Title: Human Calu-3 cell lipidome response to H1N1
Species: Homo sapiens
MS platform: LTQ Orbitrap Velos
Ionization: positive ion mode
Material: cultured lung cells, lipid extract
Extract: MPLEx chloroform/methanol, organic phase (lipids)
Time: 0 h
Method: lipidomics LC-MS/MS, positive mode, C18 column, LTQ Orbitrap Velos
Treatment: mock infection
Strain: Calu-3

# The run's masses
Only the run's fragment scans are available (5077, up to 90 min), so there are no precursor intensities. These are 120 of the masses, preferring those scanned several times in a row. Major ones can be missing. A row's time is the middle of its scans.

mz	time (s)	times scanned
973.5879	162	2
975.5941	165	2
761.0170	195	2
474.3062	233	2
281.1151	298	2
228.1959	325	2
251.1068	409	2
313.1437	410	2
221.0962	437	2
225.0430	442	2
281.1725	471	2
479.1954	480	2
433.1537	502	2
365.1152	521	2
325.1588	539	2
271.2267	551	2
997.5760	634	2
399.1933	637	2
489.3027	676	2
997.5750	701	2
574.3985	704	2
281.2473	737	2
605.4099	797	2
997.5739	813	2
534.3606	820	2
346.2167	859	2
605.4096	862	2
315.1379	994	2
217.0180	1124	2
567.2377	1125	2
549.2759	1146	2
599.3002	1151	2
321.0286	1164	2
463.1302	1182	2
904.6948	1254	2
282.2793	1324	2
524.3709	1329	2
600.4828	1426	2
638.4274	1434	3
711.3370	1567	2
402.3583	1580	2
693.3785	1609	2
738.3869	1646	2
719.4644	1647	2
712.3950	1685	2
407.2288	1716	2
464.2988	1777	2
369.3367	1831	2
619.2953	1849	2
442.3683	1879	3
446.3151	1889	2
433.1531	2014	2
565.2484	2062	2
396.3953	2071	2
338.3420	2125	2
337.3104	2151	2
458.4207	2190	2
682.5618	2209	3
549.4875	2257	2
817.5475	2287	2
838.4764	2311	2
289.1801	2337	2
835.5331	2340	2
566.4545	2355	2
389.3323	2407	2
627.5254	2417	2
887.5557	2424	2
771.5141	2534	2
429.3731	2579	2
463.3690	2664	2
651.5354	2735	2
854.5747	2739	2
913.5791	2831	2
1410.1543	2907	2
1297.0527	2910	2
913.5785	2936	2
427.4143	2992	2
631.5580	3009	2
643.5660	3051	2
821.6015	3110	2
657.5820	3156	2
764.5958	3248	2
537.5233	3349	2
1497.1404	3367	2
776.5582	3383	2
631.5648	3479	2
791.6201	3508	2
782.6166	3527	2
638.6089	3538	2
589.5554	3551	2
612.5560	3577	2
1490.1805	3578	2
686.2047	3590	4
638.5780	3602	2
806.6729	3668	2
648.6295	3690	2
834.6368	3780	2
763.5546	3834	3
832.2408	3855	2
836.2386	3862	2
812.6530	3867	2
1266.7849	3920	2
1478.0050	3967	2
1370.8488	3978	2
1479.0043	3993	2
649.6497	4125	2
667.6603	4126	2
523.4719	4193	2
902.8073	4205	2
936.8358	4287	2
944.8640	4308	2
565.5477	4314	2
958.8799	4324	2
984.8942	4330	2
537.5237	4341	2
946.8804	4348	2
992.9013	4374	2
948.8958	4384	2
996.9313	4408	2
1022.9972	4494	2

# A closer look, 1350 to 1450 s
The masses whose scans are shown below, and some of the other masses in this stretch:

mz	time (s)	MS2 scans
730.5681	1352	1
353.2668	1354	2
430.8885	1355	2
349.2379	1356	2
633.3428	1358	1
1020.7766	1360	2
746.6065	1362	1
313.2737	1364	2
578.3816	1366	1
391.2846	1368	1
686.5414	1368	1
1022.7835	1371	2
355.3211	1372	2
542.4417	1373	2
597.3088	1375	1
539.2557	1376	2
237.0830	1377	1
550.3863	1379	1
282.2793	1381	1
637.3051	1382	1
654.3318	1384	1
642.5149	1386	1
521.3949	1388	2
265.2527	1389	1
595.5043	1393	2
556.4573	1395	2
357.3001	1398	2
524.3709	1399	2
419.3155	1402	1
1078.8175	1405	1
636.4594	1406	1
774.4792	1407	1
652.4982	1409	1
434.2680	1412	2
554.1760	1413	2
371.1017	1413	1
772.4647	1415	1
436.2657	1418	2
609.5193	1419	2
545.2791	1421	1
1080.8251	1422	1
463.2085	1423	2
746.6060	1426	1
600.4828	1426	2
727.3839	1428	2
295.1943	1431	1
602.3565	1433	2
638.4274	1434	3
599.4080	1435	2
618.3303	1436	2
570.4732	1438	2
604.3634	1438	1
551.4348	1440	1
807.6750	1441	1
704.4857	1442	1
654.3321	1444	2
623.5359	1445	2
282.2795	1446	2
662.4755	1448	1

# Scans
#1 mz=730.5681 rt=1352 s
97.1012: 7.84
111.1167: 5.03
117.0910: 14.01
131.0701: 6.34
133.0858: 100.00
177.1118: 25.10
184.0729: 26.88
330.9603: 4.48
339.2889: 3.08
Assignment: [M+NH4]+ of C37H76O12; a weak lead is CCCCCCCCCCCCCCCOCCOCCOCCOCCOCCOCCOCCOCCOCCOCCOCCO or something close to it. Estimated probability 0.55. Class: Organooxygen compounds.
Fragment ions:
m/z 97.1012 C7H13+
m/z 111.1167 C8H15+
m/z 117.0910 C6H13O2+
m/z 131.0701 C6H11O3+
m/z 133.0858 C6H13O3+
m/z 177.1118 C8H17O4+

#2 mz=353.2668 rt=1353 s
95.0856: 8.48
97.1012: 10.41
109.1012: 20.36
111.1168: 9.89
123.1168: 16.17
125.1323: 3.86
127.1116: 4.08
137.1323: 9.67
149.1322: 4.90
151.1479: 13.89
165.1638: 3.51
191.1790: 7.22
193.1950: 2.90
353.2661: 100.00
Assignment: By mass alone: 165.1638 C12H21+, 151.1479 C11H19+, 149.1322 C11H17+, 137.1323 C10H17+, 127.1116 C8H15O+, 125.1323 C9H17+, 123.1168 C9H15+, 111.1168 C8H15+, 109.1012 C8H13+, 97.1012 C7H13+, 95.0856 C7H11+.

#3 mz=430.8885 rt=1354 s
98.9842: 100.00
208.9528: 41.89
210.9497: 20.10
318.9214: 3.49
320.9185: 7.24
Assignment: Reads as inorganic or metal-containing ion. Estimated probability 0.80.

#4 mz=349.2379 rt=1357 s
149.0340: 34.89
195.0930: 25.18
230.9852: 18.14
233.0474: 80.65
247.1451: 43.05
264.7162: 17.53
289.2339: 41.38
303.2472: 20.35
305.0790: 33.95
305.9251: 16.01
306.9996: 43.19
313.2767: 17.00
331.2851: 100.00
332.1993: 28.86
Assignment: The ion is C21H33O4+. This scan alone may not settle the call. Some main peaks are unassigned, so the spectrum may be mixed.

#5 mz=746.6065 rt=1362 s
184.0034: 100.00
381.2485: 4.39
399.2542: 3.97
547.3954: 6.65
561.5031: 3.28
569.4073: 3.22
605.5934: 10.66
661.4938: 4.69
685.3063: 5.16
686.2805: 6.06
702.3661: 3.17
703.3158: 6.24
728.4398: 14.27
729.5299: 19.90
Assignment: Best ion formula, uncertain: C42H85NO7P+.

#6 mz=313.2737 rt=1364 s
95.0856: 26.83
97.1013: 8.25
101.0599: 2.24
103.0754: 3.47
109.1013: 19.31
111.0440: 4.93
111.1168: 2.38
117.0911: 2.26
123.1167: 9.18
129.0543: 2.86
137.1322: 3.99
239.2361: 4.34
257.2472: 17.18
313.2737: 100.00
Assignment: The ion is C19H37O3+. Estimated probability 1.00.
Fragment ions:
m/z 95.0856 C7H11+
m/z 97.1013 C7H13+
m/z 101.0599 C5H9O2+
m/z 103.0754 C5H11O2+
m/z 109.1013 C8H13+
m/z 111.0440 C6H7O2+
m/z 111.1168 C8H15+
m/z 117.0911 C6H13O2+
m/z 123.1167 C9H15+
m/z 129.0543 C6H9O3+
m/z 137.1322 C10H17+
m/z 239.2361 C16H31O+ loss of C3H6O2
m/z 257.2472 C16H33O2+ loss of C3H4O
m/z 313.2737 C19H37O3+ (precursor)

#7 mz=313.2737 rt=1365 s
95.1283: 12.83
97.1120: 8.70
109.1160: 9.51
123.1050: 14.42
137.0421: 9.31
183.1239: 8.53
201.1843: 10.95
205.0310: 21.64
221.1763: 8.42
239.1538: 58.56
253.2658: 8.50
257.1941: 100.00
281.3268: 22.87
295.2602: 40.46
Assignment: Best ion formula, uncertain: C19H37O3+.

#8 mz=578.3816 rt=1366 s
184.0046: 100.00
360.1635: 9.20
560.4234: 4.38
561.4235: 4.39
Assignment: Best ion formula, uncertain: C29H57NO8P+. This scan alone may not settle the call.

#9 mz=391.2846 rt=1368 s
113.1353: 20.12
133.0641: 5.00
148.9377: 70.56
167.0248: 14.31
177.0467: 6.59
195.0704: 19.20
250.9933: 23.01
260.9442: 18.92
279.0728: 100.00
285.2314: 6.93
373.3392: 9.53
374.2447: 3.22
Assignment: Best ion formula, uncertain: C24H39O4+. This scan alone may not settle the call. Some main peaks are unassigned, so the spectrum may be mixed.

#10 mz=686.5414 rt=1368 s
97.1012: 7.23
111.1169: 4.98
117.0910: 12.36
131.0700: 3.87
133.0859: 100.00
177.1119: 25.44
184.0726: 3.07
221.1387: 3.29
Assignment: [M+NH4]+ of C35H72O11; a weak lead is CCCCCCCCCCCCCCCOCCOCCOCCOCCOCCOCCOCCOCCOCCOCCO or something close to it. Estimated probability 0.52. Class: Organooxygen compounds.
Fragment ions:
m/z 97.1012 C7H13+
m/z 111.1169 C8H15+
m/z 117.0910 C6H13O2+
m/z 133.0859 C6H13O3+
m/z 177.1119 C8H17O4+
Possible structures for C35H72O11 [M+NH4]+ (probability):
CCCCCCCCCCCCCCCOCCOCCOCCOCCOCCOCCOCCOCCOCCOCCO (0.43)
none of these (0.57)

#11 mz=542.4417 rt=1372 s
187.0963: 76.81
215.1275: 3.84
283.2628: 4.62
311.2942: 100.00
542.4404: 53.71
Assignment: Formula only (level 4): ion C31H60NO6+; adduct uncertain.
Fragment ions:
m/z 187.0963 C9H15O4+
m/z 283.2628 C18H35O2+
m/z 311.2942 C20H39O2+
m/z 542.4404 C31H60NO6+ (precursor)

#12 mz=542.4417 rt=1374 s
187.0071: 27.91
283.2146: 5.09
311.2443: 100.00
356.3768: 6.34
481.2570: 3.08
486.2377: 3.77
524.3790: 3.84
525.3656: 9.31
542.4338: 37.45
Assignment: Candidate ion formulas, none certain: C31H60NO6+ 0.18.

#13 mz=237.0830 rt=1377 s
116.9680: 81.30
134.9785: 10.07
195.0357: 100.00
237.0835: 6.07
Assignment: Reads as inorganic or metal-containing ion. Estimated probability 0.93.

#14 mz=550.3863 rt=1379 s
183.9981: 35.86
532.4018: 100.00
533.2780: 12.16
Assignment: The ion is C28H57NO7P+. This scan alone may not settle the call. Some main peaks are unassigned, so the spectrum may be mixed.

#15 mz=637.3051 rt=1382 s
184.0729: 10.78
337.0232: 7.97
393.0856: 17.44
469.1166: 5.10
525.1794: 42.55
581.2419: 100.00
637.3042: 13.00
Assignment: Best ion formula, uncertain: C33H51O8P2+. This ion alone may not settle the call. Estimated probability 0.66.
Fragment ions:
m/z 337.0232 C11H15O8P2+
m/z 393.0856 C15H23O8P2+
m/z 469.1166 C21H27O8P2+
m/z 525.1794 C25H35O8P2+
m/z 581.2419 C29H43O8P2+ loss of C4H8
m/z 637.3042 C33H51O8P2+ (precursor)

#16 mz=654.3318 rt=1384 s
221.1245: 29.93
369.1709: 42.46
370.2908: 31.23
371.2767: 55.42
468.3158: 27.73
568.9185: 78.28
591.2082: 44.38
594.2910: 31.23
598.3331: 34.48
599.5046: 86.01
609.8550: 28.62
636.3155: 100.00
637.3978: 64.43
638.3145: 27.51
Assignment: Best ion formula, uncertain: C33H54NO8P2+. This scan alone may not settle the call.

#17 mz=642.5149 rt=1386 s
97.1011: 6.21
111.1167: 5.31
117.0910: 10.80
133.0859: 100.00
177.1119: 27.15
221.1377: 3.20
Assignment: C33H72NO10+; most likely C33H68O10 as [M+NH4]+. No structure assigned. Estimated probability 0.99. Class: Organooxygen compounds.
Fragment ions:
m/z 97.1011 C7H13+
m/z 111.1167 C8H15+
m/z 117.0910 C6H13O2+
m/z 133.0859 C6H13O3+
m/z 177.1119 C8H17O4+

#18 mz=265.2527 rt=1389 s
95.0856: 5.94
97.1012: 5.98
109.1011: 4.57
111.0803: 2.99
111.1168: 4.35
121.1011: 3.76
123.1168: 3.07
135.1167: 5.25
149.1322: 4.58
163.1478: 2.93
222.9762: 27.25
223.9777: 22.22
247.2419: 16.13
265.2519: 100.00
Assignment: The ion is C18H33O+. Estimated probability 1.00. Class: Fatty Acyls.
Fragment ions:
m/z 95.0856 C7H11+
m/z 97.1012 C7H13+
m/z 109.1011 C8H13+
m/z 111.0803 C7H11O+
m/z 111.1168 C8H15+
m/z 121.1011 C9H13+
m/z 123.1168 C9H15+
m/z 135.1167 C10H15+
m/z 149.1322 C11H17+
m/z 163.1478 C12H19+
m/z 247.2419 C18H31+ loss of H2O
m/z 265.2519 C18H33O+ (precursor)

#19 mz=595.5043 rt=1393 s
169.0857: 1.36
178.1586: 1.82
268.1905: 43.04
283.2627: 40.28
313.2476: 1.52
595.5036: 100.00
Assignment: Candidate ion formulas, none certain: C35H67N2O5+ 0.84. Under C35H67N2O5+: assigned product ions: 283.2627 C18H35O2+, 268.1905 C15H26NO3+, 178.1586 C12H20N+.

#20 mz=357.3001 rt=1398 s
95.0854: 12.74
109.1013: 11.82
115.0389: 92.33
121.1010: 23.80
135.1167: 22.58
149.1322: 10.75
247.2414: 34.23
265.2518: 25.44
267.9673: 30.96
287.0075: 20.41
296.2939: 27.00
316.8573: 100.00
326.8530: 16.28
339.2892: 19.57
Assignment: C21H41O4+; most likely C21H40O4 as [M+H]+. No structure assigned. Estimated probability 0.94.
Fragment ions:
m/z 95.0854 C7H11+
m/z 109.1013 C8H13+
m/z 115.0389 C5H7O3+
m/z 121.1010 C9H13+
m/z 135.1167 C10H15+
m/z 149.1322 C11H17+
m/z 247.2414 C18H31+
m/z 265.2518 C18H33O+ loss of C3H8O3
m/z 339.2892 C21H39O3+ loss of H2O

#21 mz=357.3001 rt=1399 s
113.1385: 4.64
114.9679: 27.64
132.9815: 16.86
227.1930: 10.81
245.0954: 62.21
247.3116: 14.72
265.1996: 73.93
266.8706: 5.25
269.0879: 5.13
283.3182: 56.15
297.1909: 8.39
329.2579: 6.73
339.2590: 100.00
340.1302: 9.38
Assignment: The ion is C21H41O4+. This scan alone may not settle the call. Some main peaks are unassigned, so the spectrum may be mixed.

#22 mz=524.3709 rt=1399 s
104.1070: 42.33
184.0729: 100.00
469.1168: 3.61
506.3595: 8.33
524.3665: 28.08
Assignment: lysophosphatidylcholine; LPC 18:0; C26H54NO7P; [M+H]+.
Fragment ions:
m/z 104.1070 C5H14NO+
m/z 184.0729 C5H15NO4P+
m/z 506.3595 C26H53NO6P+ loss of H2O
m/z 524.3665 C26H55NO7P+ (precursor)

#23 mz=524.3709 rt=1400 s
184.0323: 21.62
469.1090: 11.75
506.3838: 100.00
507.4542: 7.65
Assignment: Best ion formula, uncertain: C26H55NO7P+. This scan alone may not settle the call. Some main peaks are unassigned, so the spectrum may be mixed.

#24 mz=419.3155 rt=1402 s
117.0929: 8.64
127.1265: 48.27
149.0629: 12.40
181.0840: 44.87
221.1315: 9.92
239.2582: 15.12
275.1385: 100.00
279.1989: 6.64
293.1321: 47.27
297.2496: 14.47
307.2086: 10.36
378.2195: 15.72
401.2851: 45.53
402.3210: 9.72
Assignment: Best ion formula, uncertain: C26H43O4+. This scan alone may not settle the call. Some main peaks are unassigned, so the spectrum may be mixed.

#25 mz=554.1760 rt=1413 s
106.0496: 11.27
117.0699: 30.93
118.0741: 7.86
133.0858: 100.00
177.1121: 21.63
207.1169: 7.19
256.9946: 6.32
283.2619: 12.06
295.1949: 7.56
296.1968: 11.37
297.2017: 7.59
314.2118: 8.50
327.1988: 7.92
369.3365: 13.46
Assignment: By mass alone: 133.0858 C6H13O3+, 117.0699 C9H9+, 106.0496 C3H8NO3+.

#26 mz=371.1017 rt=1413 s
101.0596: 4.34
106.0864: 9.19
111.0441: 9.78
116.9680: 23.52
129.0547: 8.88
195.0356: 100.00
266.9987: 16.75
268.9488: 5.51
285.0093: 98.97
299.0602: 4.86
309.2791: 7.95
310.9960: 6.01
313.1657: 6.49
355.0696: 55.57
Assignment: Reads as siloxane background ion. Estimated probability 0.95.

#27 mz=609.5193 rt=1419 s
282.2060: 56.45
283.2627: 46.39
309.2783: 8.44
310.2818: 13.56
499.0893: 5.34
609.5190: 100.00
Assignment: Candidate ion formulas, none certain: C36H69N2O5+ 0.48.

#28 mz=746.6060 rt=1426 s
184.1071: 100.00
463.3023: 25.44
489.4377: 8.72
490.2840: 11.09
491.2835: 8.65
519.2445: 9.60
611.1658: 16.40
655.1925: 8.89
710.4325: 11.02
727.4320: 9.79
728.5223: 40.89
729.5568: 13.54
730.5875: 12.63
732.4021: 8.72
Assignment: Best ion formula, uncertain: C42H85NO7P+. This scan alone may not settle the call.

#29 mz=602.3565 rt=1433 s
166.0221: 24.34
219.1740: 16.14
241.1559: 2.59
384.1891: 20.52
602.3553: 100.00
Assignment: Likely Cn1c(=O)n(Cc2cc(C(C)(C)C)c(O)c(C(C)(C)C)c2)c(=O)n(Cc2cc(C(C)(C)C)c(O)c(C(C)(C)C)c2)c1=O (C34H49N3O5, [M+Na]+). Estimated probability 0.77. Class: Benzene and substituted derivatives.
Fragment ions:
m/z 166.0221 C4H5N3NaO3+
m/z 219.1740 C15H23O+ from *Cc1cc(C(C)(C)C)c(O)c(C(C)(C)C)c1
m/z 241.1559 C15H22NaO+
m/z 384.1891 C19H27N3NaO4+
m/z 602.3553 C34H49N3NaO5+ (precursor)
Possible structures for C34H49N3O5 [M+Na]+ (probability):
Cn1c(=O)n(Cc2cc(C(C)(C)C)c(O)c(C(C)(C)C)c2)c(=O)n(Cc2cc(C(C)(C)C)c(O)c(C(C)(C)C)c2)c1=O (0.77)
none of these (0.23)

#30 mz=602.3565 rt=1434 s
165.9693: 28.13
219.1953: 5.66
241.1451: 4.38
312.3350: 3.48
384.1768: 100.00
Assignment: Likely Cn1c(=O)n(Cc2cc(C(C)(C)C)c(O)c(C(C)(C)C)c2)c(=O)n(Cc2cc(C(C)(C)C)c(O)c(C(C)(C)C)c2)c1=O (C34H49N3O5, [M+Na]+). Estimated probability 0.73. Class: Benzene and substituted derivatives. This scan alone may not settle the call.
Fragment ions:
m/z 219.1953 C12H27O3+
m/z 384.1768 C20H27NNaO5+
Possible structures for C34H49N3O5 [M+Na]+ (probability):
Cn1c(=O)n(Cc2cc(C(C)(C)C)c(O)c(C(C)(C)C)c2)c(=O)n(Cc2cc(C(C)(C)C)c(O)c(C(C)(C)C)c2)c1=O (0.73)
none of these (0.27)

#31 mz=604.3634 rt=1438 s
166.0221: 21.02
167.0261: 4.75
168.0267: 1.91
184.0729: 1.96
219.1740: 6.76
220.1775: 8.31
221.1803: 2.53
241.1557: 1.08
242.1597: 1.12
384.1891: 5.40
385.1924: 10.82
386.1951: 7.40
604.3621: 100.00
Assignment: Best ion formula, uncertain: C34H49N3NaO5+. The selected precursor is its M+2 isotope peak. Estimated probability 0.57.

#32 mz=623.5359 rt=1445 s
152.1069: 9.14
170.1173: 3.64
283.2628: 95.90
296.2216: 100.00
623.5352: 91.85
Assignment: Candidate ion formulas, none certain: C37H71N2O5+ 0.90. Under C37H71N2O5+: assigned product ions: 296.2216 C17H30NO3+, 283.2628 C18H35O2+, 152.1069 C9H14NO+.

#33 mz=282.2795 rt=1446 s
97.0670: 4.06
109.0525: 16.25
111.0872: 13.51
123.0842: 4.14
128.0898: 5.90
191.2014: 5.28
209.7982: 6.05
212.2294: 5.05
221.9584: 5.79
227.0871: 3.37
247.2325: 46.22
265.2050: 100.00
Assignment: Best ion formula, uncertain: C18H36NO+. This scan alone may not settle the call. Some main peaks are unassigned, so the spectrum may be mixed.

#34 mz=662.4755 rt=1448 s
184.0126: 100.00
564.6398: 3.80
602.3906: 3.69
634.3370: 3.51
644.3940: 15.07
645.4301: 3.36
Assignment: Best ion formula, uncertain: C35H69NO8P+. Estimated probability 0.55. Class: Glycerophospholipids.

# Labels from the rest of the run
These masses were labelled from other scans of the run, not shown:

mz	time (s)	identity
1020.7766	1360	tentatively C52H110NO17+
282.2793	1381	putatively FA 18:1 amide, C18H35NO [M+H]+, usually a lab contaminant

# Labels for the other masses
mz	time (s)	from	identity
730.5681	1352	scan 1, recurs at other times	tentatively CCCCCCCCCCCCCCCOCCOCCOCCOCCOCCOCCOCCOCCOCCOCCOCCO or an isomer, C37H76O12 [M+NH4]+, usually a lab contaminant (perhaps background, or a peak's tail)
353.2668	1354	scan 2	unlabelled
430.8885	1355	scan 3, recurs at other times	probably an inorganic or metal-containing ion (perhaps background, or a peak's tail)
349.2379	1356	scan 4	probably C21H33O4+ (the spectrum may be mixed)
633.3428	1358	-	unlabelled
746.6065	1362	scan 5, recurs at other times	tentatively C42H85NO7P+ (perhaps background, or a peak's tail)
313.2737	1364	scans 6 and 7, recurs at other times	C19H37O3+ (perhaps background, or a peak's tail)
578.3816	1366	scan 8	tentatively C29H57NO8P+
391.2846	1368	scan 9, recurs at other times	tentatively C24H39O4+ (the spectrum may be mixed) (perhaps background, or a peak's tail)
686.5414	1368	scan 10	tentatively CCCCCCCCCCCCCCCOCCOCCOCCOCCOCCOCCOCCOCCOCCOCCO or an isomer, C35H72O11 [M+NH4]+, usually a lab contaminant
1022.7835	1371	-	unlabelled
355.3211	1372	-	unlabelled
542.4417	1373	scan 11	C31H60NO6+
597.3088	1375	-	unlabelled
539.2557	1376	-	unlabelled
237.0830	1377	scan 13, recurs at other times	probably an inorganic or metal-containing ion (perhaps background, or a peak's tail)
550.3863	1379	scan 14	probably C28H57NO7P+ (the spectrum may be mixed)
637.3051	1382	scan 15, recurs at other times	tentatively C33H51O8P2+ (perhaps background, or a peak's tail)
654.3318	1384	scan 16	tentatively C33H54NO8P2+
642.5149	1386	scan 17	probably C33H68O10 [M+NH4]+
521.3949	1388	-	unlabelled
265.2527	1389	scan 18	C18H33O+
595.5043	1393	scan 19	unlabelled
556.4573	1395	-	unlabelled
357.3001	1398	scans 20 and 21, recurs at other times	probably C21H40O4 [M+H]+ (perhaps background, or a peak's tail)
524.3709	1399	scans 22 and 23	LPC 18:0, C26H54NO7P [M+H]+
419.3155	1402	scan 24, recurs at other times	tentatively C26H43O4+ (the spectrum may be mixed) (perhaps background, or a peak's tail)
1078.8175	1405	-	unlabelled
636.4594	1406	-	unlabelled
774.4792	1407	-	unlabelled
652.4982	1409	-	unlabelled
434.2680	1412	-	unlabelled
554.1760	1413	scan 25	unlabelled
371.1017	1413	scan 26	probably a siloxane background ion
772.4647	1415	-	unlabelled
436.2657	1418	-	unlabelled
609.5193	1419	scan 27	unlabelled
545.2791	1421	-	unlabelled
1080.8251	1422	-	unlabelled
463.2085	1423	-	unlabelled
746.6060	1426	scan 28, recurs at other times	tentatively C42H85NO7P+ (perhaps background, or a peak's tail)
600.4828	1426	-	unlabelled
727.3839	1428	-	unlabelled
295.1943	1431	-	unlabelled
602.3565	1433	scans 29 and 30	likely Cn1c(=O)n(Cc2cc(C(C)(C)C)c(O)c(C(C)(C)C)c2)c(=O)n(Cc2cc(C(C)(C)C)c(O)c(C(C)(C)C)c2)c1=O, C34H49N3O5 [M+Na]+, usually a lab contaminant
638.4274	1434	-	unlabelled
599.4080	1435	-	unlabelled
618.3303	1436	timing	probably [M+K]+ of the molecule that gives 602.3565 (C34H49N3O5), usually a lab contaminant
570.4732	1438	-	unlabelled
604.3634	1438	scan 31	perhaps an isotope peak of C34H49N3NaO5+
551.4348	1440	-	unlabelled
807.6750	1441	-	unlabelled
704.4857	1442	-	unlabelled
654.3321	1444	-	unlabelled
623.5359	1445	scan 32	unlabelled
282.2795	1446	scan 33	tentatively C18H36NO+ (the spectrum may be mixed)
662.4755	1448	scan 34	tentatively C35H69NO8P+

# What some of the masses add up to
- At 1433 s, 2 masses probably come from one molecule, likely Cn1c(=O)n(Cc2cc(C(C)(C)C)c(O)c(C(C)(C)C)c2)c(=O)n(Cc2cc(C(C)(C)C)c(O)c(C(C)(C)C)c2)c1=O (C34H49N3O5), usually a lab contaminant: 602.3565 [M+Na]+ and 618.3303 [M+K]+.